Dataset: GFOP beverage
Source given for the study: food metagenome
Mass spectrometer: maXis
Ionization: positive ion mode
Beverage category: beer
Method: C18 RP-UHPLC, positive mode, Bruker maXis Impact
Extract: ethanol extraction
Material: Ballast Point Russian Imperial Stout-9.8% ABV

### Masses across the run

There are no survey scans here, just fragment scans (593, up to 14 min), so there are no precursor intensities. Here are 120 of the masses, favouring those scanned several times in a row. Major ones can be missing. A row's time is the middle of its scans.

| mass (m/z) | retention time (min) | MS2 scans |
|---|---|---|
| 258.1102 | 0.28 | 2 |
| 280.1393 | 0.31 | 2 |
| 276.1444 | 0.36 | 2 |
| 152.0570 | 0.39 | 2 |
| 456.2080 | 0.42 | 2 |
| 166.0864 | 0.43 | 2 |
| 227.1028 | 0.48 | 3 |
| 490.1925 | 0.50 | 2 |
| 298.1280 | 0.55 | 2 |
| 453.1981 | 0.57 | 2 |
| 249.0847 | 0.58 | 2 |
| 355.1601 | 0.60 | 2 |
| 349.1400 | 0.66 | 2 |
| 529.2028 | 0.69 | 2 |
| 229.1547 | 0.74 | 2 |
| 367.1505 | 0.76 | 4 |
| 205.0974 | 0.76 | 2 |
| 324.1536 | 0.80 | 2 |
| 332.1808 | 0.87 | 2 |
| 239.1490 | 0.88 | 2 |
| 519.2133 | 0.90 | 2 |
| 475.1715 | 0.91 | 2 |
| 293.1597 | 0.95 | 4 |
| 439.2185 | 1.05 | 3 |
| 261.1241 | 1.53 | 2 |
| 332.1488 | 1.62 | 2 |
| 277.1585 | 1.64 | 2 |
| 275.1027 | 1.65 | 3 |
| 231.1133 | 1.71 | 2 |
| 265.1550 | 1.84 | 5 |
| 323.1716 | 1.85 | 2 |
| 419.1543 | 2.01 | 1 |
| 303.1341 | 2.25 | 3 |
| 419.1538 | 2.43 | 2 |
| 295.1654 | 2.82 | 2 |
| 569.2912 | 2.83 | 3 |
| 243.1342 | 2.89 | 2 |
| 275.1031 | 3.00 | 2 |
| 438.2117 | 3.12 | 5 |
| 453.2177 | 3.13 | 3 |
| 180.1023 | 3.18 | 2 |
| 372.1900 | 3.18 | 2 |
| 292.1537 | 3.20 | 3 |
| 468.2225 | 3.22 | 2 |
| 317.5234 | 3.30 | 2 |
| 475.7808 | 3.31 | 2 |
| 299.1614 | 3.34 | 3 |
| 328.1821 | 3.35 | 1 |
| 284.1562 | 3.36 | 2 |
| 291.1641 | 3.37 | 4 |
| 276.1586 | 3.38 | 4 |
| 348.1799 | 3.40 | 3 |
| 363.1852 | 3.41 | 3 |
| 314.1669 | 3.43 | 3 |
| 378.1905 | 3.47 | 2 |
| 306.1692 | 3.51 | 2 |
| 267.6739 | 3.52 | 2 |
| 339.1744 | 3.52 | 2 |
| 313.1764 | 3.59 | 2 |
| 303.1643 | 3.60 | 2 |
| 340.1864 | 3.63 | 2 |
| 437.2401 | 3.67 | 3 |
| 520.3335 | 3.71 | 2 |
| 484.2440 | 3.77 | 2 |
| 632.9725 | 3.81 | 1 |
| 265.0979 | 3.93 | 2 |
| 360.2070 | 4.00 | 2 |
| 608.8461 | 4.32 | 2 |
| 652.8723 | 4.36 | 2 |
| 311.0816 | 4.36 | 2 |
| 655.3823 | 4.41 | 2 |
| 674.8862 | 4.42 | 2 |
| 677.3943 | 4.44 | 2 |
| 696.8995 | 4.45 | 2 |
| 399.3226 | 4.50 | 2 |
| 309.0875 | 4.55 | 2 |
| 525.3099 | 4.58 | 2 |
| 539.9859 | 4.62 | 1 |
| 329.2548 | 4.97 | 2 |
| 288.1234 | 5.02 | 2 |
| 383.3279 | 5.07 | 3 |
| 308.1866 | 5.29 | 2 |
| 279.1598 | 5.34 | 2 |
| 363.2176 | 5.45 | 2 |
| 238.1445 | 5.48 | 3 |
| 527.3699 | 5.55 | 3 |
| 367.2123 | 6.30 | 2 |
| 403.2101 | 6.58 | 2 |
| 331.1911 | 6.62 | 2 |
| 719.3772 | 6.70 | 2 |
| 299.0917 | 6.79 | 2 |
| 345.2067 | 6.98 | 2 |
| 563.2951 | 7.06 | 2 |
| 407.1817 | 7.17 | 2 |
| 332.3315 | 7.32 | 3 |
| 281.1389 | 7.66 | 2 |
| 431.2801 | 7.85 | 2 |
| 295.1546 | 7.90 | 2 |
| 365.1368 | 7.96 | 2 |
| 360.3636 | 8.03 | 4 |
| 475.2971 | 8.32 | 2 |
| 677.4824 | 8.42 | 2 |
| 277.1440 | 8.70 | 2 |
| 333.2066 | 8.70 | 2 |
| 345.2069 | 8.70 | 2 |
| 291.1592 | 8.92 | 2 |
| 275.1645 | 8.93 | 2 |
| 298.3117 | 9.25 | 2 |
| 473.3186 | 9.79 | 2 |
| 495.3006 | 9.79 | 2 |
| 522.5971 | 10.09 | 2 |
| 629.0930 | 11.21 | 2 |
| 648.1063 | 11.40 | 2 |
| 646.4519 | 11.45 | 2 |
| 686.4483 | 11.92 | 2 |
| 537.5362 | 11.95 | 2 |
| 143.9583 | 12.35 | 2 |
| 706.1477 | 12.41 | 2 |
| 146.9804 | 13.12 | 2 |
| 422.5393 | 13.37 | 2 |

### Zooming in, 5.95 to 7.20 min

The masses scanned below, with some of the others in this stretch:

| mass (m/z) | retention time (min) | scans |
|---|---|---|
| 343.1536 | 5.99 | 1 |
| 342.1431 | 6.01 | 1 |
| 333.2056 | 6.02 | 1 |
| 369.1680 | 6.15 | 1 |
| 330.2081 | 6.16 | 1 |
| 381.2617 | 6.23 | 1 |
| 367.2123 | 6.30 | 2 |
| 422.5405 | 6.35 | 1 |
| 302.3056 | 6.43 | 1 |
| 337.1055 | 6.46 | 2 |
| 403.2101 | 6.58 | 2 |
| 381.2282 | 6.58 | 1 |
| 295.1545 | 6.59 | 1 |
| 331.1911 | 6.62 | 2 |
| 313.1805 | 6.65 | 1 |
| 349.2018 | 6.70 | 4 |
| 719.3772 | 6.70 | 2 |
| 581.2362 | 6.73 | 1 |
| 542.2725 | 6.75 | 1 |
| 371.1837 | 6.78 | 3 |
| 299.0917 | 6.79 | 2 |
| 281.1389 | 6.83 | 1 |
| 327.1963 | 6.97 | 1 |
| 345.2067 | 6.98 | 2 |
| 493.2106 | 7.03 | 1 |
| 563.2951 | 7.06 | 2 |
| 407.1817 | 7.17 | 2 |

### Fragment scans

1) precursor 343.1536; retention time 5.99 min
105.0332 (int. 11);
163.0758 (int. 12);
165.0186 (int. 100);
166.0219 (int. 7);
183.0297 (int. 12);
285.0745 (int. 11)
C20H23O5+; most likely C20H22O5 as [M+H]+. No structure assigned. Confidence 0.84.
Peak formulas, by exact mass:
- 183.0297 = C8H7O5+
- 165.0186 = C8H5O4+
- 163.0758 = C10H11O2+
- 105.0332 = C7H5O+
Ranked candidates for C20H22O5 [M+H]+:
- CC(C)CCc1c(O)cc(O)c2c1OC(c1ccc(O)cc1)CC2=O (6%)
- CC(C)CCc1c(O)cc2c(c1O)C(=O)CC(c1ccc(O)cc1)O2 (5%)
- other (89%)

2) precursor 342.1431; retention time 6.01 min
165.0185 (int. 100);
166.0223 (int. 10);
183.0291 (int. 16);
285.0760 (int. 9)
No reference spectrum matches. Formula candidates: C16H21N3NaO4+, score 0.14.

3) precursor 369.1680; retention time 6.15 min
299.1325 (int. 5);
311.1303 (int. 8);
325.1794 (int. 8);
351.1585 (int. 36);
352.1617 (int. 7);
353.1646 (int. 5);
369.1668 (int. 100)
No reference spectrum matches. No confident formula. Mass differences fit H2O to 351.1585, CO2 to 325.1794.

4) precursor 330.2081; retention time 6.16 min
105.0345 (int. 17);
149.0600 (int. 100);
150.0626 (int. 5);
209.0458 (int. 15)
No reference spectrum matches. Formula candidates: C20H28NO3+, score 0.44.

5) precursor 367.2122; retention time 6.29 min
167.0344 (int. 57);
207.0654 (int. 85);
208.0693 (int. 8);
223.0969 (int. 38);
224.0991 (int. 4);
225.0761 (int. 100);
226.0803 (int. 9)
C20H31O6+; most likely C20H30O6 as [M+H]+. No structure assigned. Confidence 0.96.
Peak formulas, by exact mass:
- 225.0761 = C11H13O5+
- 223.0969 = C12H15O4+
- 207.0654 = C11H11O4+
- 167.0344 = C8H7O4+

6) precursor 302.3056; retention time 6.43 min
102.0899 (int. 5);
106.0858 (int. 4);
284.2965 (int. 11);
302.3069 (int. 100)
The ion is C18H40NO2+. Confidence 1.00.
Peak formulas, by exact mass:
- 302.3069 = C18H40NO2+ (precursor)
- 284.2965 = C18H38NO+

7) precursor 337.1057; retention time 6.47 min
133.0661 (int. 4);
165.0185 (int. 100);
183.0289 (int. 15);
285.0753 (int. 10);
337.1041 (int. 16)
Likely Diethylene glycol dibenzoate, O=C(OCCOCCOC(=O)c1ccccc1)c1ccccc1 (C18H18O5, [M+Na]+). Another ion of the same compound would help confirm this. Confidence 0.71.
Peak formulas, by exact mass:
- 337.1041 = C18H18NaO5+ (precursor)
- 183.0289 = C8H7O5+
- 165.0185 = C8H5O4+
- 133.0661 = C9H9O+

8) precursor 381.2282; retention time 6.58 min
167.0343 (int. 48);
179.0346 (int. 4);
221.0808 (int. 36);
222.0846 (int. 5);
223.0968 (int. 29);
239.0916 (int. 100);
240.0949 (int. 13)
C21H33O6+; most likely C21H32O6 as [M+H]+. No structure assigned. Confidence 0.83.
Peak formulas, by exact mass:
- 239.0916 = C12H15O5+
- 223.0968 = C12H15O4+
- 221.0808 = C12H13O4+
- 179.0346 = C9H7O4+
- 167.0343 = C8H7O4+

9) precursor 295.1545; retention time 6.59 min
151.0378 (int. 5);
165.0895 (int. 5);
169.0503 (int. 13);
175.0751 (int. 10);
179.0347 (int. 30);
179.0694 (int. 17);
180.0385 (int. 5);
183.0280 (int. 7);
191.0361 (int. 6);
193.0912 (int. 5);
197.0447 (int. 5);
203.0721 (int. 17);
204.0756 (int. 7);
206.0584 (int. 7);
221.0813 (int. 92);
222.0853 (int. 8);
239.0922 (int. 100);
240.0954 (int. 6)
C16H23O5+; most likely C16H22O5 as [M+H]+. No structure assigned. Confidence 0.99.
Peak formulas, by exact mass:
- 239.0922 = C12H15O5+
- 221.0813 = C12H13O4+
- 197.0447 = C9H9O5+
- 179.0347 = C9H7O4+
- 175.0751 = C11H11O2+
- 169.0503 = C8H9O4+

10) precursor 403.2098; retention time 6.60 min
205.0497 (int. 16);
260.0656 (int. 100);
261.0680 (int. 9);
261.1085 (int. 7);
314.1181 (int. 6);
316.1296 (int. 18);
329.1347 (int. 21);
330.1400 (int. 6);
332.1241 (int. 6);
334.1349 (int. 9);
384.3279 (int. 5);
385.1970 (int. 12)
Appears at about the same time as scan 8, and together they fit one molecule, C21H32O6, as [M+H]+ there and [M+Na]+ here. That would make the ion C21H32NaO6+.
Peak formulas, by exact mass:
- 316.1296 = C16H21NaO5+•
- 260.0656 = C12H13NaO5+•
- 205.0497 = C11H9O4+

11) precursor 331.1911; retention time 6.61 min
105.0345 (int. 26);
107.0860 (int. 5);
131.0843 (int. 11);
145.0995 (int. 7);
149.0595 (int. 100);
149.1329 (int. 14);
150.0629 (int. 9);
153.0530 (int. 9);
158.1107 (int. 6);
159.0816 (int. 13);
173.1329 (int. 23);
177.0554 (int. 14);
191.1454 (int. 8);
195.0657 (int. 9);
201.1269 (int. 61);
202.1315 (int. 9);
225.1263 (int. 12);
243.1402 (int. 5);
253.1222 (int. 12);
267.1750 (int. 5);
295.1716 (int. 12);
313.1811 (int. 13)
C20H27O4+; most likely C20H26O4 as [M+H]+. No structure assigned. Confidence 0.70.
Peak formulas, by exact mass:
- 313.1811 = C20H25O3+
- 295.1716 = C20H23O2+
- 267.1750 = C19H23O+
- 253.1222 = C17H17O2+
- 195.0657 = C10H11O4+
- 177.0554 = C10H9O3+
- 173.1329 = C13H17+
- 159.0816 = C11H11O+
- 149.1329 = C11H17+
- 149.0595 = C9H9O2+
- 107.0860 = C8H11+
- 105.0345 = C7H5O+

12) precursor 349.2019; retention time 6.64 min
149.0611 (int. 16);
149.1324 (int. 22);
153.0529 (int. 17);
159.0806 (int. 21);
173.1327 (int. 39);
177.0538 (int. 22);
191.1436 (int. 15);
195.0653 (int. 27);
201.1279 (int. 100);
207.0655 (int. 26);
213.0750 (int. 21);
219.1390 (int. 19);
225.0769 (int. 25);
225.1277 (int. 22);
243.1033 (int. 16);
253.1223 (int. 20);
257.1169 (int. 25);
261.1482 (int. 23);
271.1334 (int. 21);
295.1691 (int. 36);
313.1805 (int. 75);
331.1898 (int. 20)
[M+H]+ of C20H28O5; best candidate, uncertain: Isocohumulone, CC(C)=CCC(=O)C1(O)C(O)=C(C(=O)C(C)C)C(=O)C1CC=C(C)C. Confidence 0.55.
Peak formulas, by exact mass:
- 331.1898 = C20H27O4+
- 313.1805 = C20H25O3+
- 295.1691 = C20H23O2+
- 271.1334 = C17H19O3+
- 261.1482 = C16H21O3+
- 253.1223 = C17H17O2+
- 225.0769 = C11H13O5+
- 219.1390 = C14H19O2+
- 207.0655 = C11H11O4+
- 201.1279 = C14H17O+
- 195.0653 = C10H11O4+
- 191.1436 = C13H19O+
- 173.1327 = C13H17+
- 159.0806 = C11H11O+
- 149.1324 = C11H17+
- 149.0611 = C9H9O2+
Ranked candidates for C20H28O5 [M+H]+:
- Isocohumulone, CC(C)=CCC(=O)C1(O)C(O)=C(C(=O)C(C)C)C(=O)C1CC=C(C)C (55%)
- CC(C)=CCC12CC(C(C)(C)O)C(C(=O)C(C(=O)C(C)C)=C1O)C2=O (8%)
- other (37%)

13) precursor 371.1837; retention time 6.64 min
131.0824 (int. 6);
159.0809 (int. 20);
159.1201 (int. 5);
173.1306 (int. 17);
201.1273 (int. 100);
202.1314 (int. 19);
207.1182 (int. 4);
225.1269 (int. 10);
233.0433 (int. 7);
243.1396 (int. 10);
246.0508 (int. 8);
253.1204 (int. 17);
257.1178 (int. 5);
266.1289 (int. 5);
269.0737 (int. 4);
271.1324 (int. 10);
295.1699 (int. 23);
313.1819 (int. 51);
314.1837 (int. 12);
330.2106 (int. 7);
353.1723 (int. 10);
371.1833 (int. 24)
Elutes with scan 12, and together they fit one molecule, C20H28O5, as [M+H]+ there and [M+Na]+ here. That would make the ion C20H28NaO5+.
Peak formulas, by exact mass:
- 371.1833 = C20H28NaO5+ (precursor)
- 353.1723 = C20H26NaO4+
- 313.1819 = C20H25O3+
- 295.1699 = C20H23O2+
- 257.1178 = C16H17O3+
- 253.1204 = C15H18NaO2+
- 243.1396 = C16H19O2+
- 233.0433 = C10H10NaO5+
- 225.1269 = C16H17O+
- 201.1273 = C14H17O+
- 159.0809 = C11H11O+

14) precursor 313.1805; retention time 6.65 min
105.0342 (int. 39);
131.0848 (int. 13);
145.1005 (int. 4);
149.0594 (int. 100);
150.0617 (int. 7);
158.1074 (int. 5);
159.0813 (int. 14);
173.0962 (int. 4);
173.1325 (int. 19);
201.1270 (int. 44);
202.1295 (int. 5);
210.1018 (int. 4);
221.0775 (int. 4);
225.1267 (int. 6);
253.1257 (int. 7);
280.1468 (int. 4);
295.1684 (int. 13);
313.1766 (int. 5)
Comes out with scan 12, and together they fit one molecule, C20H28O5, as [M+H]+ there and [M+H-2H2O]+ here. The ion is then C20H25O3+.
Peak formulas, by exact mass:
- 201.1270 = C14H17O+
- 173.1325 = C13H17+
- 173.0962 = C12H13O+
- 159.0813 = C11H11O+
- 149.0594 = C9H9O2+
- 105.0342 = C7H5O+

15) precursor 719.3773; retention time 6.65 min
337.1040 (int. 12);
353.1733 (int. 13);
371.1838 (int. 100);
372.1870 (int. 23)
Elutes with scan 12, and the two masses fit one molecule, C20H28O5, as [M+H]+ there and [2M+Na]+ here. The ion is then C40H56NaO10+.
Peak formulas, by exact mass:
- 371.1838 = C20H28NaO5+
- 353.1733 = C20H26NaO4+
- 337.1040 = C18H18NaO5+

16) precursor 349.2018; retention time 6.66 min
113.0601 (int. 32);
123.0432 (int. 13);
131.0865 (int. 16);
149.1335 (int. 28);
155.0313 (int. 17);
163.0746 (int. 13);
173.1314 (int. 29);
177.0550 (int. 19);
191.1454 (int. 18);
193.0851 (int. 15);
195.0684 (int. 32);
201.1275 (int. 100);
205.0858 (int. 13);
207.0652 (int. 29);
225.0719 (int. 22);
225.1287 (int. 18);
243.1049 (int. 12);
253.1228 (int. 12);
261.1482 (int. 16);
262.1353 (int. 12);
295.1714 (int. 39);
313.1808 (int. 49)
[M+H]+ of C20H28O5; best candidate, uncertain: Isocohumulone, CC(C)=CCC(=O)C1(O)C(O)=C(C(=O)C(C)C)C(=O)C1CC=C(C)C. Confidence 0.53.
Peak formulas, by exact mass:
- 313.1808 = C20H25O3+
- 295.1714 = C20H23O2+
- 262.1353 = C19H18O+•
- 261.1482 = C16H21O3+
- 253.1228 = C17H17O2+
- 207.0652 = C11H11O4+
- 205.0858 = C12H13O3+
- 201.1275 = C14H17O+
- 177.0550 = C10H9O3+
- 149.1335 = C11H17+
- 131.0865 = C10H11+
- 113.0601 = C6H9O2+
Ranked candidates for C20H28O5 [M+H]+:
- Isocohumulone, CC(C)=CCC(=O)C1(O)C(O)=C(C(=O)C(C)C)C(=O)C1CC=C(C)C (53%)
- CC(C)=CCC12CC(C(C)(C)O)C(C(=O)C(C(=O)C(C)C)=C1O)C2=O (8%)
- other (39%)

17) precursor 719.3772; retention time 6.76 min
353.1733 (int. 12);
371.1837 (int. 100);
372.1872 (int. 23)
Elutes with scan 12, and the two masses fit one molecule, C20H28O5, as [M+H]+ there and [2M+Na]+ here. That would make the ion C40H56NaO10+.
Peak formulas, by exact mass:
- 371.1837 = C20H28NaO5+
- 353.1733 = C20H26NaO4+

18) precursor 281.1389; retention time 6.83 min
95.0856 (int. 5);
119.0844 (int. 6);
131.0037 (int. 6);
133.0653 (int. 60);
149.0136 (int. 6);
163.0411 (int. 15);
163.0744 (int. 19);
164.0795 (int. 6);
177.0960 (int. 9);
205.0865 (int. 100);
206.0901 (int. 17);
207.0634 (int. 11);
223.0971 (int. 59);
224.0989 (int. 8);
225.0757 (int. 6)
Tentative composition C15H21O5+. Confidence 0.73.
Peak formulas, by exact mass:
- 225.0757 = C11H13O5+
- 223.0971 = C12H15O4+
- 205.0865 = C12H13O3+
- 133.0653 = C9H9O+
- 95.0856 = C7H11+

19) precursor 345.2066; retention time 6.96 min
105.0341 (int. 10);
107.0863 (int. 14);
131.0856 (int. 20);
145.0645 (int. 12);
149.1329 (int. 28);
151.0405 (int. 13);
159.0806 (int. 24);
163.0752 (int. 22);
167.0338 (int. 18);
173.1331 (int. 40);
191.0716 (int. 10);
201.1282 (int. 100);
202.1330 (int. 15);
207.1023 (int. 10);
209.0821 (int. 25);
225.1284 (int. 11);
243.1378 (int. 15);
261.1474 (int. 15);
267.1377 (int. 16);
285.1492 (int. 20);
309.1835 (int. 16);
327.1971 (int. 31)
The ion is C21H29O4+. Confidence 1.00.
Peak formulas, by exact mass:
- 327.1971 = C21H27O3+
- 285.1492 = C18H21O3+
- 267.1377 = C18H19O2+
- 243.1378 = C16H19O2+
- 225.1284 = C16H17O+
- 209.0821 = C11H13O4+
- 207.1023 = C12H15O3+
- 201.1282 = C14H17O+
- 191.0716 = C11H11O3+
- 173.1331 = C13H17+
- 167.0338 = C8H7O4+
- 163.0752 = C10H11O2+
- 159.0806 = C11H11O+
- 149.1329 = C11H17+
- 145.0645 = C10H9O+
- 131.0856 = C10H11+
- 107.0863 = C8H11+
- 105.0341 = C7H5O+

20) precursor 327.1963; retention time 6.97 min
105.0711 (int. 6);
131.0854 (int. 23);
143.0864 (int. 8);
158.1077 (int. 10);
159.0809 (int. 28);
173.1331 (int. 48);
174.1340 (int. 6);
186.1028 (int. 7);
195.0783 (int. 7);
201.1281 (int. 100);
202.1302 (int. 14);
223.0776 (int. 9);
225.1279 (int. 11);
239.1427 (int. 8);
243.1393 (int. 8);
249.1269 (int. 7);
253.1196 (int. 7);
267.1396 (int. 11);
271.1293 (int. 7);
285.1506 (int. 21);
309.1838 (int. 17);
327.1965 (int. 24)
The ion is C21H27O3+. Confidence 0.94.
Peak formulas, by exact mass:
- 327.1965 = C21H27O3+ (precursor)
- 285.1506 = C18H21O3+
- 267.1396 = C18H19O2+
- 249.1269 = C18H17O+
- 243.1393 = C16H19O2+
- 239.1427 = C17H19O+
- 225.1279 = C16H17O+
- 201.1281 = C14H17O+
- 173.1331 = C13H17+
- 159.0809 = C11H11O+
- 143.0864 = C11H11+
- 131.0854 = C10H11+
- 105.0711 = C8H9+

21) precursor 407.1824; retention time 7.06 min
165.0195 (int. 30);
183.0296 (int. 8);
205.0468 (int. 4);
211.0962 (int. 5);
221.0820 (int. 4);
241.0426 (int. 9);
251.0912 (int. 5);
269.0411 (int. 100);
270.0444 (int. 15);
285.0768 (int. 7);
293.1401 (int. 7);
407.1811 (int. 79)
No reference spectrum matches. Formula candidates: C20H27N2O7+, score 0.51. If right, neutral C20H26N2O7, [M+H]+. Under C20H27N2O7+: fragments: 293.1401 C16H21O5+, 269.0411 C10H9N2O7+, 251.0912 C13H15O5+, 221.0820 C12H13O4+, 211.0962 C11H15O4+, 205.0468 C6H9N2O6+, 183.0296 C8H7O5+, 165.0195 C8H5O4+.

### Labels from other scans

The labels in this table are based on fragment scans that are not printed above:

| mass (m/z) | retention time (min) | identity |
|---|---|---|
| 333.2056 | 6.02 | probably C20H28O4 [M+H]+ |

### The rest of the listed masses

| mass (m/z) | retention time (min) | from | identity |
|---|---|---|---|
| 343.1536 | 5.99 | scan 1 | probably C20H22O5 [M+H]+ |
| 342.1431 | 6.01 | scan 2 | unknown |
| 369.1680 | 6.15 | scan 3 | unknown |
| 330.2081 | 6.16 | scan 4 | unknown |
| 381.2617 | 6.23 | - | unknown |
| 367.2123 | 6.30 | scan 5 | probably C20H30O6 [M+H]+ |
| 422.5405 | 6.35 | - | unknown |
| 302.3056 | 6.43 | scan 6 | C18H40NO2+ |
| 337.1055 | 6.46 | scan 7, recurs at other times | likely Diethylene glycol dibenzoate, C18H18O5 [M+Na]+, usually a lab contaminant (perhaps background, or a peak's tail) |
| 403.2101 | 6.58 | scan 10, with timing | probably [M+Na]+ of the molecule that gives 381.2282 (C21H32O6) |
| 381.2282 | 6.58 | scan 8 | probably C21H32O6 [M+H]+ |
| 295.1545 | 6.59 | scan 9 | probably C16H22O5 [M+H]+ |
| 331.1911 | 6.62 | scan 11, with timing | probably [M+H-H2O]+ of the molecule that gives 349.2018 (tentatively Isocohumulone) |
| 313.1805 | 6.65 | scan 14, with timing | probably [M+H-2H2O]+ of the molecule that gives 349.2018 (tentatively Isocohumulone) |
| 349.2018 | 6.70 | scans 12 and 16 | tentatively Isocohumulone, C20H28O5 [M+H]+ |
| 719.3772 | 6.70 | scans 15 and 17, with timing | probably [2M+Na]+ of the molecule that gives 349.2018 (tentatively Isocohumulone) |
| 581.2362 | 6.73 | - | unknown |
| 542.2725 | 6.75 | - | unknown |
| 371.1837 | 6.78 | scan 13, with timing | probably [M+Na]+ of the molecule that gives 349.2018 (tentatively Isocohumulone) |
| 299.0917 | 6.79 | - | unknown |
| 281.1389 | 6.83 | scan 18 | tentatively C15H21O5+ |
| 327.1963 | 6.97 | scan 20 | C21H27O3+ |
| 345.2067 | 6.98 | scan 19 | C21H29O4+ |
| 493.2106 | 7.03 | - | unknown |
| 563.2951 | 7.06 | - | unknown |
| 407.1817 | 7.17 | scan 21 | unknown |

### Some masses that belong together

- At 6.58 min, 2 masses probably come from one molecule, C21H32O6: 381.2282 [M+H]+ and 403.2101 [M+Na]+.
- At 6.70 min, 5 masses probably come from one molecule, tentatively Isocohumulone (C20H28O5): 349.2018 [M+H]+, 371.1837 [M+Na]+, 331.1911 [M+H-H2O]+, 313.1805 [M+H-2H2O]+ and 719.3772 [2M+Na]+.